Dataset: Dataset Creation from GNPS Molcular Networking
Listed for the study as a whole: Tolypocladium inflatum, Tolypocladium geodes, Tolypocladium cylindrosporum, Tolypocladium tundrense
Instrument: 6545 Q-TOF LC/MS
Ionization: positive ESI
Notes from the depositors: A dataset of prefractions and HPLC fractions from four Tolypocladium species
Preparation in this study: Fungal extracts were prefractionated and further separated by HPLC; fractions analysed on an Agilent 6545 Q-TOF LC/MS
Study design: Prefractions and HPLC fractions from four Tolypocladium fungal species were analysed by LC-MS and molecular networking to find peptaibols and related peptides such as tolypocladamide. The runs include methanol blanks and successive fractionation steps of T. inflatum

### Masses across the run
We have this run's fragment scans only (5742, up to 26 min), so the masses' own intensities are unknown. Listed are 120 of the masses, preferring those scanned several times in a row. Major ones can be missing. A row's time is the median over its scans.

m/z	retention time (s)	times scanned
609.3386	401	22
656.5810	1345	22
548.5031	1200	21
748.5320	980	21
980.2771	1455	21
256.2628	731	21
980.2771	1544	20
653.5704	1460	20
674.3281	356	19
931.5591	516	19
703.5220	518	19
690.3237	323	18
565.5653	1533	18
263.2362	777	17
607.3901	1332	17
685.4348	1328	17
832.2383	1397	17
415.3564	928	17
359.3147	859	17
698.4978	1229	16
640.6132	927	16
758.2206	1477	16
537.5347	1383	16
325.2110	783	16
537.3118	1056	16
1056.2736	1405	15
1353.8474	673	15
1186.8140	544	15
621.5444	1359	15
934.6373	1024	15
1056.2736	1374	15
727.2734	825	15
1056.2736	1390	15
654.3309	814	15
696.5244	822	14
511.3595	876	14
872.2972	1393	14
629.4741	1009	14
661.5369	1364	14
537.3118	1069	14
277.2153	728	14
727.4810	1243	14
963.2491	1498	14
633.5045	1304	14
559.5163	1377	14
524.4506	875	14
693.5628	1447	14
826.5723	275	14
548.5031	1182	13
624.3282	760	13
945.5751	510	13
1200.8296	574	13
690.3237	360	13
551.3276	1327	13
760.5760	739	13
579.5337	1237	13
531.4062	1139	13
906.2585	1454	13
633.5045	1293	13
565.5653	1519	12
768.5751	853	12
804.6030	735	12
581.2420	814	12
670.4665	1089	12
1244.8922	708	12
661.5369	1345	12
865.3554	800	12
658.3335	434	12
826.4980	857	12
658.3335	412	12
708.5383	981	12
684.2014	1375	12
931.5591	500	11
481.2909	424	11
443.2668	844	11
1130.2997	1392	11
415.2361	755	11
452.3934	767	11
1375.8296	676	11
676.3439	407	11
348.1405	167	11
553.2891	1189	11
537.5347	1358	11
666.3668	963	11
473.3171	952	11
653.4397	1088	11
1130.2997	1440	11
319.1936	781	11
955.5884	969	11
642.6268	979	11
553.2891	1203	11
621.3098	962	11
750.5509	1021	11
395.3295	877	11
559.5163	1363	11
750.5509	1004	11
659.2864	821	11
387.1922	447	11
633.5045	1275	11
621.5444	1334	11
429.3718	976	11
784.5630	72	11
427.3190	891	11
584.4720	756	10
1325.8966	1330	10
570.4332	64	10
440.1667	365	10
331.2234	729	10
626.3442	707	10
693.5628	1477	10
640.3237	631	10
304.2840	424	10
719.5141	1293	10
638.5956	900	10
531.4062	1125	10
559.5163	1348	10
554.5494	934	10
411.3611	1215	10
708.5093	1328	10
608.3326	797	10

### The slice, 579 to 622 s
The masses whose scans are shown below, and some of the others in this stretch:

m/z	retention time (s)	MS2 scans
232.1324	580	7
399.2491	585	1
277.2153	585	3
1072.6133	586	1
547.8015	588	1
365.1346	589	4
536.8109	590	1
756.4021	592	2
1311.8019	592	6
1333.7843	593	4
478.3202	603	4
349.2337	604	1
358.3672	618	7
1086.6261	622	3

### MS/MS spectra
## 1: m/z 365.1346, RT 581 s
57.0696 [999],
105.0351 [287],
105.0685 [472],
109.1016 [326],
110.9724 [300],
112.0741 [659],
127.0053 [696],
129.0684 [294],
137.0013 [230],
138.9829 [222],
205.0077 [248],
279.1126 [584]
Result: Fragments with one fitting formula: 109.1016 C8H13+, 57.0696 C4H9+.

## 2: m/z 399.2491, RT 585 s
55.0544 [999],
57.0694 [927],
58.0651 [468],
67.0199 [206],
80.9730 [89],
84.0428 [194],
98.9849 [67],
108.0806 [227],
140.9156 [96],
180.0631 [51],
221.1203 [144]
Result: [M+H]+ of C18H39O7P; best candidate, uncertain: Tri(butoxyethyl)phosphate, CCCCOCCOP(=O)(OCCOCCCC)OCCOCCCC.
Candidates for C18H39O7P [M+H]+, with the chance of each: Tri(butoxyethyl)phosphate, CCCCOCCOP(=O)(OCCOCCCC)OCCOCCCC 0.54; tris[2-(2-methylpropoxy)ethyl] phosphate, CC(C)COCCOP(=O)(OCCOCC(C)C)OCCOCC(C)C 0.10; none of these 0.36
Peak formulas, by exact mass: 55.0544: C4H7+; 57.0694: C4H9+; 80.9730: H2O3P+; 98.9849: H4O4P+

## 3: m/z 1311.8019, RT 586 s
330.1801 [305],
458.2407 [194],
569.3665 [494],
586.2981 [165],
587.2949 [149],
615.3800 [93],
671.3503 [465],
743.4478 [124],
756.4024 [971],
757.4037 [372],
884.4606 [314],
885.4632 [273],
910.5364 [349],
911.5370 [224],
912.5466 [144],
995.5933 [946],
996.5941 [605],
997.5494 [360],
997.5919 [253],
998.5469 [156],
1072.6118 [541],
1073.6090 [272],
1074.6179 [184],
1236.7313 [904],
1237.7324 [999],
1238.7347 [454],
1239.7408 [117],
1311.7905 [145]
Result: Tentative composition C64H107N14O15+.
Candidates for C64H106N14O15 [M+H]+, with the chance of each: CCCCCCCCCC(=O)NC(C)(C)C(=O)N1CCCC1C(=O)NC(Cc1ccccc1)C(=O)NC(C)(C)C(=O)NC(CCC(N)=O)C(=O)NC(CCC(N)=O)C(=O)NC(C)(C)C(=O)NC(C)(C)C(=O)NC(CCC(N)=O)C(=O)NC(C)C(=O)NC(CO)CC(C)C 0.38; none of these 0.62
Peak formulas, by exact mass: 1236.7313: C61H98N13O14+; 1237.7324: C60H97N14O14+; 1311.7905: C64H107N14O15+ (precursor)

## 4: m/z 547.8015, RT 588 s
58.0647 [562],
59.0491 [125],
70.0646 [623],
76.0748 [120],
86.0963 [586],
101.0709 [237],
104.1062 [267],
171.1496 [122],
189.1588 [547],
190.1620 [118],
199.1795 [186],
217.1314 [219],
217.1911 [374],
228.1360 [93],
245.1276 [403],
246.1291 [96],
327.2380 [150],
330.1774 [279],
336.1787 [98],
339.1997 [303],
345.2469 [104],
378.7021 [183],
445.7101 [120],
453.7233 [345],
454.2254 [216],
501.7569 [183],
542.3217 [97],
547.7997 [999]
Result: Fragments with one fitting formula: 171.1496 C9H19N2O+, 104.1062 C5H14NO+, 101.0709 C4H9N2O+, 86.0963 C5H12N+, 76.0748 C3H10NO+, 70.0646 C4H8N+, 59.0491 C3H7O+, 58.0647 C3H8N+.

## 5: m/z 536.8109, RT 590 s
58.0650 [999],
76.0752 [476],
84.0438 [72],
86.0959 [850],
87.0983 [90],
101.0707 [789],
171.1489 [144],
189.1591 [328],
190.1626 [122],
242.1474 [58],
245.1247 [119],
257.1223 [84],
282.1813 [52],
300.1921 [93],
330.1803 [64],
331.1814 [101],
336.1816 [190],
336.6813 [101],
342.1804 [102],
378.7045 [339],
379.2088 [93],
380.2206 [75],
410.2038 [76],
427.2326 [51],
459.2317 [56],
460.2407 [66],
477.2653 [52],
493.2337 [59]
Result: Fragments with one fitting formula: 101.0707 C4H9N2O+, 86.0959 C5H12N+, 84.0438 C4H6NO+, 76.0752 C3H10NO+, 58.0650 C3H8N+.

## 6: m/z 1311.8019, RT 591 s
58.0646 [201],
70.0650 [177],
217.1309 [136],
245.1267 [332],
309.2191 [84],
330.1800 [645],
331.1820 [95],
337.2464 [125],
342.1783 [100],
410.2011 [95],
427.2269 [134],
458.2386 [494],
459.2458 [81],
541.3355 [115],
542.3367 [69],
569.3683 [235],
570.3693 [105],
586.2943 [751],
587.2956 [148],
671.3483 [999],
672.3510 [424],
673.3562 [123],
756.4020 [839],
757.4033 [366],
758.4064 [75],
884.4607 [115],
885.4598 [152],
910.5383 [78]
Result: Tentative composition C64H107N14O15+. A better scan would help confirm this. Much of the strong signal is not assigned to this ion.

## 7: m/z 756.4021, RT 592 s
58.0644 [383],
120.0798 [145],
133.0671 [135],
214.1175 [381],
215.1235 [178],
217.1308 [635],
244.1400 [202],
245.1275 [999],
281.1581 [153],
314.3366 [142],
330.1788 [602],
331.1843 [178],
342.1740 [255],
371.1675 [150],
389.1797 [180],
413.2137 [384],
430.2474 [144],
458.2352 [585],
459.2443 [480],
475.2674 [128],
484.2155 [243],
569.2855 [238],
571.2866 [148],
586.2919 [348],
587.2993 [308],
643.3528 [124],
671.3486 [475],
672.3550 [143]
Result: Fragments with one fitting formula: 120.0798 C8H10N+, 58.0644 C3H8N+.

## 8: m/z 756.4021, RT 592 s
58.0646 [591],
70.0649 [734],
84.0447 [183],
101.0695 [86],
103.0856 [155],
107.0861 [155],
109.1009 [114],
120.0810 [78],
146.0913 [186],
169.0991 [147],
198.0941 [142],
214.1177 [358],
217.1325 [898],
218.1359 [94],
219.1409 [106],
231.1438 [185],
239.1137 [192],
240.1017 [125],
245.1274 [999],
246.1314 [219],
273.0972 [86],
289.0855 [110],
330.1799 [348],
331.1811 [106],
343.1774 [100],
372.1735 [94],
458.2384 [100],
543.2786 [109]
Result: Fragments with one fitting formula: 146.0913 C5H12N3O2+, 120.0810 C8H10N+, 109.1009 C8H13+, 107.0861 C8H11+, 103.0856 C4H11N2O+, 84.0447 C4H6NO+, 70.0649 C4H8N+, 58.0646 C3H8N+.

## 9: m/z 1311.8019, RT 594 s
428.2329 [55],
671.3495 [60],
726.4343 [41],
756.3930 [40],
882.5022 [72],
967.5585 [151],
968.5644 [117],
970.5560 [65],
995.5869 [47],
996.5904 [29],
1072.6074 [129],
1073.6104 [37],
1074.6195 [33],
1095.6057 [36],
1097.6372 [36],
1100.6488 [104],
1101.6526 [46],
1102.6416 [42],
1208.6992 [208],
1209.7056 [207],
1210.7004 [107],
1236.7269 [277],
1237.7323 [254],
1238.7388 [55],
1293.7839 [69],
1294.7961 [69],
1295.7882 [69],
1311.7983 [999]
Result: Tentative composition C64H107N14O15+. A better scan would help confirm this.
Candidates for C64H106N14O15 [M+H]+, with the chance of each: CCCCCCCCCC(=O)NC(C)(C)C(=O)N1CCCC1C(=O)NC(Cc1ccccc1)C(=O)NC(C)(C)C(=O)NC(CCC(N)=O)C(=O)NC(CCC(N)=O)C(=O)NC(C)(C)C(=O)NC(C)(C)C(=O)NC(CCC(N)=O)C(=O)NC(C)C(=O)NC(CO)CC(C)C 0.28; none of these 0.72
Peak formulas, by exact mass: 1095.6057: C54H83N10O14+; 1208.6992: C59H94N13O14+; 1210.7004: C60H96N11O15+; 1237.7323: C60H97N14O14+; 1238.7388: C62H100N11O15+; 1293.7839: C64H105N14O14+; 1294.7961: C64H106N14O14+•; 1295.7882: C64H105N13O15+•; 1311.7983: C64H107N14O15+ (precursor)

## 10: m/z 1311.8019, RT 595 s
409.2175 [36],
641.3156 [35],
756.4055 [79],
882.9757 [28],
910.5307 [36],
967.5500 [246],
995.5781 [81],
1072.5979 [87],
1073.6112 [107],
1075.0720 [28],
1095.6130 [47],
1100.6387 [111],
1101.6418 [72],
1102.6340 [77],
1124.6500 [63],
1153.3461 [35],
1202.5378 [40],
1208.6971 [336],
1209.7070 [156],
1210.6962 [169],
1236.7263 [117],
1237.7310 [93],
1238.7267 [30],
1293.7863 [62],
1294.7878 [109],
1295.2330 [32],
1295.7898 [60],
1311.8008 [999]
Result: Tentative composition C64H107N14O15+. A better scan would help confirm this.
Candidates for C64H106N14O15 [M+H]+, with the chance of each: CCCCCCCCCC(=O)NC(C)(C)C(=O)N1CCCC1C(=O)NC(Cc1ccccc1)C(=O)NC(C)(C)C(=O)NC(CCC(N)=O)C(=O)NC(CCC(N)=O)C(=O)NC(C)(C)C(=O)NC(C)(C)C(=O)NC(CCC(N)=O)C(=O)NC(C)C(=O)NC(CO)CC(C)C 0.28; none of these 0.72
Peak formulas, by exact mass: 1210.6962: C59H94N12O15+•; 1237.7310: C60H97N14O14+; 1293.7863: C64H105N14O14+; 1295.7898: C64H105N13O15+•; 1311.8008: C64H107N14O15+ (precursor)

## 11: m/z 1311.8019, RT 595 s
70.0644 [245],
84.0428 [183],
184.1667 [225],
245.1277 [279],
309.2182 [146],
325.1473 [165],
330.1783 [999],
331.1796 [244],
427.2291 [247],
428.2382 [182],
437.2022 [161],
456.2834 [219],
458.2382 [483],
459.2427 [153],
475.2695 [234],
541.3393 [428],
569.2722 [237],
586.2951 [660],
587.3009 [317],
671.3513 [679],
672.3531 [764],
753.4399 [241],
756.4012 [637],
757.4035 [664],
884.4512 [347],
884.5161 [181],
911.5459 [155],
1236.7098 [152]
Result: Tentative composition C64H107N14O15+. A better scan would help confirm this.

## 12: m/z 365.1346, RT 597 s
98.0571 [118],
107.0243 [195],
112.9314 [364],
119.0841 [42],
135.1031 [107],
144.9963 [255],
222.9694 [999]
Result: Tentative composition C20H22NaO5+. A better scan would help confirm this. Much of the strong signal is not assigned to this ion.

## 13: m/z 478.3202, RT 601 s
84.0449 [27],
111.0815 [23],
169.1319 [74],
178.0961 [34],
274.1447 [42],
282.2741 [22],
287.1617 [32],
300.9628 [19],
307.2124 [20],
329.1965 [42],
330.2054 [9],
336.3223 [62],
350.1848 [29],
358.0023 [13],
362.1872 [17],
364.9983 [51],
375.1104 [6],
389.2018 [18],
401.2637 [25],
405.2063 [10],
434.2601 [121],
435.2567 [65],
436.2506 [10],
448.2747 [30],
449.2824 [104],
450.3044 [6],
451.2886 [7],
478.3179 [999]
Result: Ion C33H40N3+, likely [M+H]+ of C33H39N3; structure open.

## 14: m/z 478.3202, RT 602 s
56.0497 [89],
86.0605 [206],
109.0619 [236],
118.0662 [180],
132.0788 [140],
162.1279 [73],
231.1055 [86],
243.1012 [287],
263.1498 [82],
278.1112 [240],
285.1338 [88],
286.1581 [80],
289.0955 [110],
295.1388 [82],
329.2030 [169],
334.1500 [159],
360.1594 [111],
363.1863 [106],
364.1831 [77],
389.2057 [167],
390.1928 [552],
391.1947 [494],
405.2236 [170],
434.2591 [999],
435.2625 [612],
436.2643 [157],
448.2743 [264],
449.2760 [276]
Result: Ion C33H40N3+, likely [M+H]+ of C33H39N3; structure open. Much of the strong signal is not assigned to this ion.

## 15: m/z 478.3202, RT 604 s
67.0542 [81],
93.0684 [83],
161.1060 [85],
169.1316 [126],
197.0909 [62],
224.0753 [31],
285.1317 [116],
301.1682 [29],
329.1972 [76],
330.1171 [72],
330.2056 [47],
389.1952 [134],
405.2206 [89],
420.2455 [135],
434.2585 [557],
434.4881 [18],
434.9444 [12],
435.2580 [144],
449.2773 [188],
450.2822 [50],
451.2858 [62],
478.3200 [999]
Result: Tentative composition C33H40N3+. A better scan would help confirm this.

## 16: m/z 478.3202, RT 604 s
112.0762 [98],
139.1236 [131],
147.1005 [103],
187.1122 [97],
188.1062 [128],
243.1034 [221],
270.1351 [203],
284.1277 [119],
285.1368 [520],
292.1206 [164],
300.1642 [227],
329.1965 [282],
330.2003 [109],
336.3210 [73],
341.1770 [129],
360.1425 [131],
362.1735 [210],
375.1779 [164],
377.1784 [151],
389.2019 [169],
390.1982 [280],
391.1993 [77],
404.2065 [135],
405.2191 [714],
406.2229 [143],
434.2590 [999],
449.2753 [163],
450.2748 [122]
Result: Tentative composition C33H40N3+.

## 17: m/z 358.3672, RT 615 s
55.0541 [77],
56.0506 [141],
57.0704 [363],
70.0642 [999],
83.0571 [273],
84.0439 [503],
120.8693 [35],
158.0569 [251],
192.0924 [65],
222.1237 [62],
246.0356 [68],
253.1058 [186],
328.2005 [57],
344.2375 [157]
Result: Composition C22H48NO2+; not identified further.

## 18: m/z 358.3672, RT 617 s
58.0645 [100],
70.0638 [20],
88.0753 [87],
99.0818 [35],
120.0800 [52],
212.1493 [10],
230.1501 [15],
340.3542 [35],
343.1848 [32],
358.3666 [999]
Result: Composition C22H48NO2+; not identified further.

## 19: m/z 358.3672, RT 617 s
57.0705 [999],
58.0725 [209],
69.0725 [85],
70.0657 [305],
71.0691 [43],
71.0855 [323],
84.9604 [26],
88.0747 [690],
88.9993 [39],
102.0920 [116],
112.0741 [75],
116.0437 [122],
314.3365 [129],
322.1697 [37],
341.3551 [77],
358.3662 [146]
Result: Composition C22H48NO2+; not identified further.
Peak formulas, by exact mass: 57.0705: C4H9+; 71.0855: C5H11+; 358.3662: C22H48NO2+ (precursor)

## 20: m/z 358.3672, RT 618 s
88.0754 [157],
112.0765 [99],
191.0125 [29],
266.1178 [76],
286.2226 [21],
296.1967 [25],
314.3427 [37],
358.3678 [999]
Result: Composition C22H48NO2+; not identified further.

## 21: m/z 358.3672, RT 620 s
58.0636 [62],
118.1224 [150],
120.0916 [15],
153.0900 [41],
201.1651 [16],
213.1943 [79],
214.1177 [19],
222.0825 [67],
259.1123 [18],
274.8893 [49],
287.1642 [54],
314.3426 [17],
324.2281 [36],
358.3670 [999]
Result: Tentative composition C22H48NO2+.

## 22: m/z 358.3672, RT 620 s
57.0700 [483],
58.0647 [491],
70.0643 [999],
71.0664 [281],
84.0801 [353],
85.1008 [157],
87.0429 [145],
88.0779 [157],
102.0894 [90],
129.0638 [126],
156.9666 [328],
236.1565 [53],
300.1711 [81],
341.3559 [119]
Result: Composition C22H48NO2+; not identified further.
Candidates, with the chance of each: Stearyldiethanolamine, CCCCCCCCCCCCCCCCCCN(CCO)CCO as [M+H]+ 0.14; Butyl stearate, CCCCCCCCCCCCCCCCCC(=O)OCCCC as [M+NH4]+ 0.07; dodecyl decanoate, CCCCCCCCCCCCOC(=O)CCCCCCCCC as [M+NH4]+ 0.03; none of these 0.76
Peak formulas, by exact mass: 57.0700: C4H9+; 58.0647: C3H8N+; 70.0643: C4H8N+; 84.0801: C5H10N+; 85.1008: C6H13+

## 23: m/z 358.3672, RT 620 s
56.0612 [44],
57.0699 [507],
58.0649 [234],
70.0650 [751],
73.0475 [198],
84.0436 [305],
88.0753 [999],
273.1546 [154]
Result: Composition C22H48NO2+; not identified further.
Peak formulas, by exact mass: 57.0699: C4H9+

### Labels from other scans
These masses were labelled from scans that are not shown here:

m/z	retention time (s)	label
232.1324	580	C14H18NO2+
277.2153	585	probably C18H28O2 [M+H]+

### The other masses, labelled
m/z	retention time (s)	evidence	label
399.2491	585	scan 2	tentatively Tri(butoxyethyl)phosphate, C18H39O7P [M+H]+, usually a lab contaminant
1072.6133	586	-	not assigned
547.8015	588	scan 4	not assigned
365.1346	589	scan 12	tentatively C20H22NaO5+ (the spectrum may be mixed)
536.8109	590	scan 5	not assigned
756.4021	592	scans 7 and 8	not assigned
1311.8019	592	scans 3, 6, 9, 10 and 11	tentatively C64H107N14O15+
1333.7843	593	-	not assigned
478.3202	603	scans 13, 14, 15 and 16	probably C33H39N3 [M+H]+
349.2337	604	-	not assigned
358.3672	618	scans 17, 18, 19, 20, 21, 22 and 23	probably C22H48NO2+
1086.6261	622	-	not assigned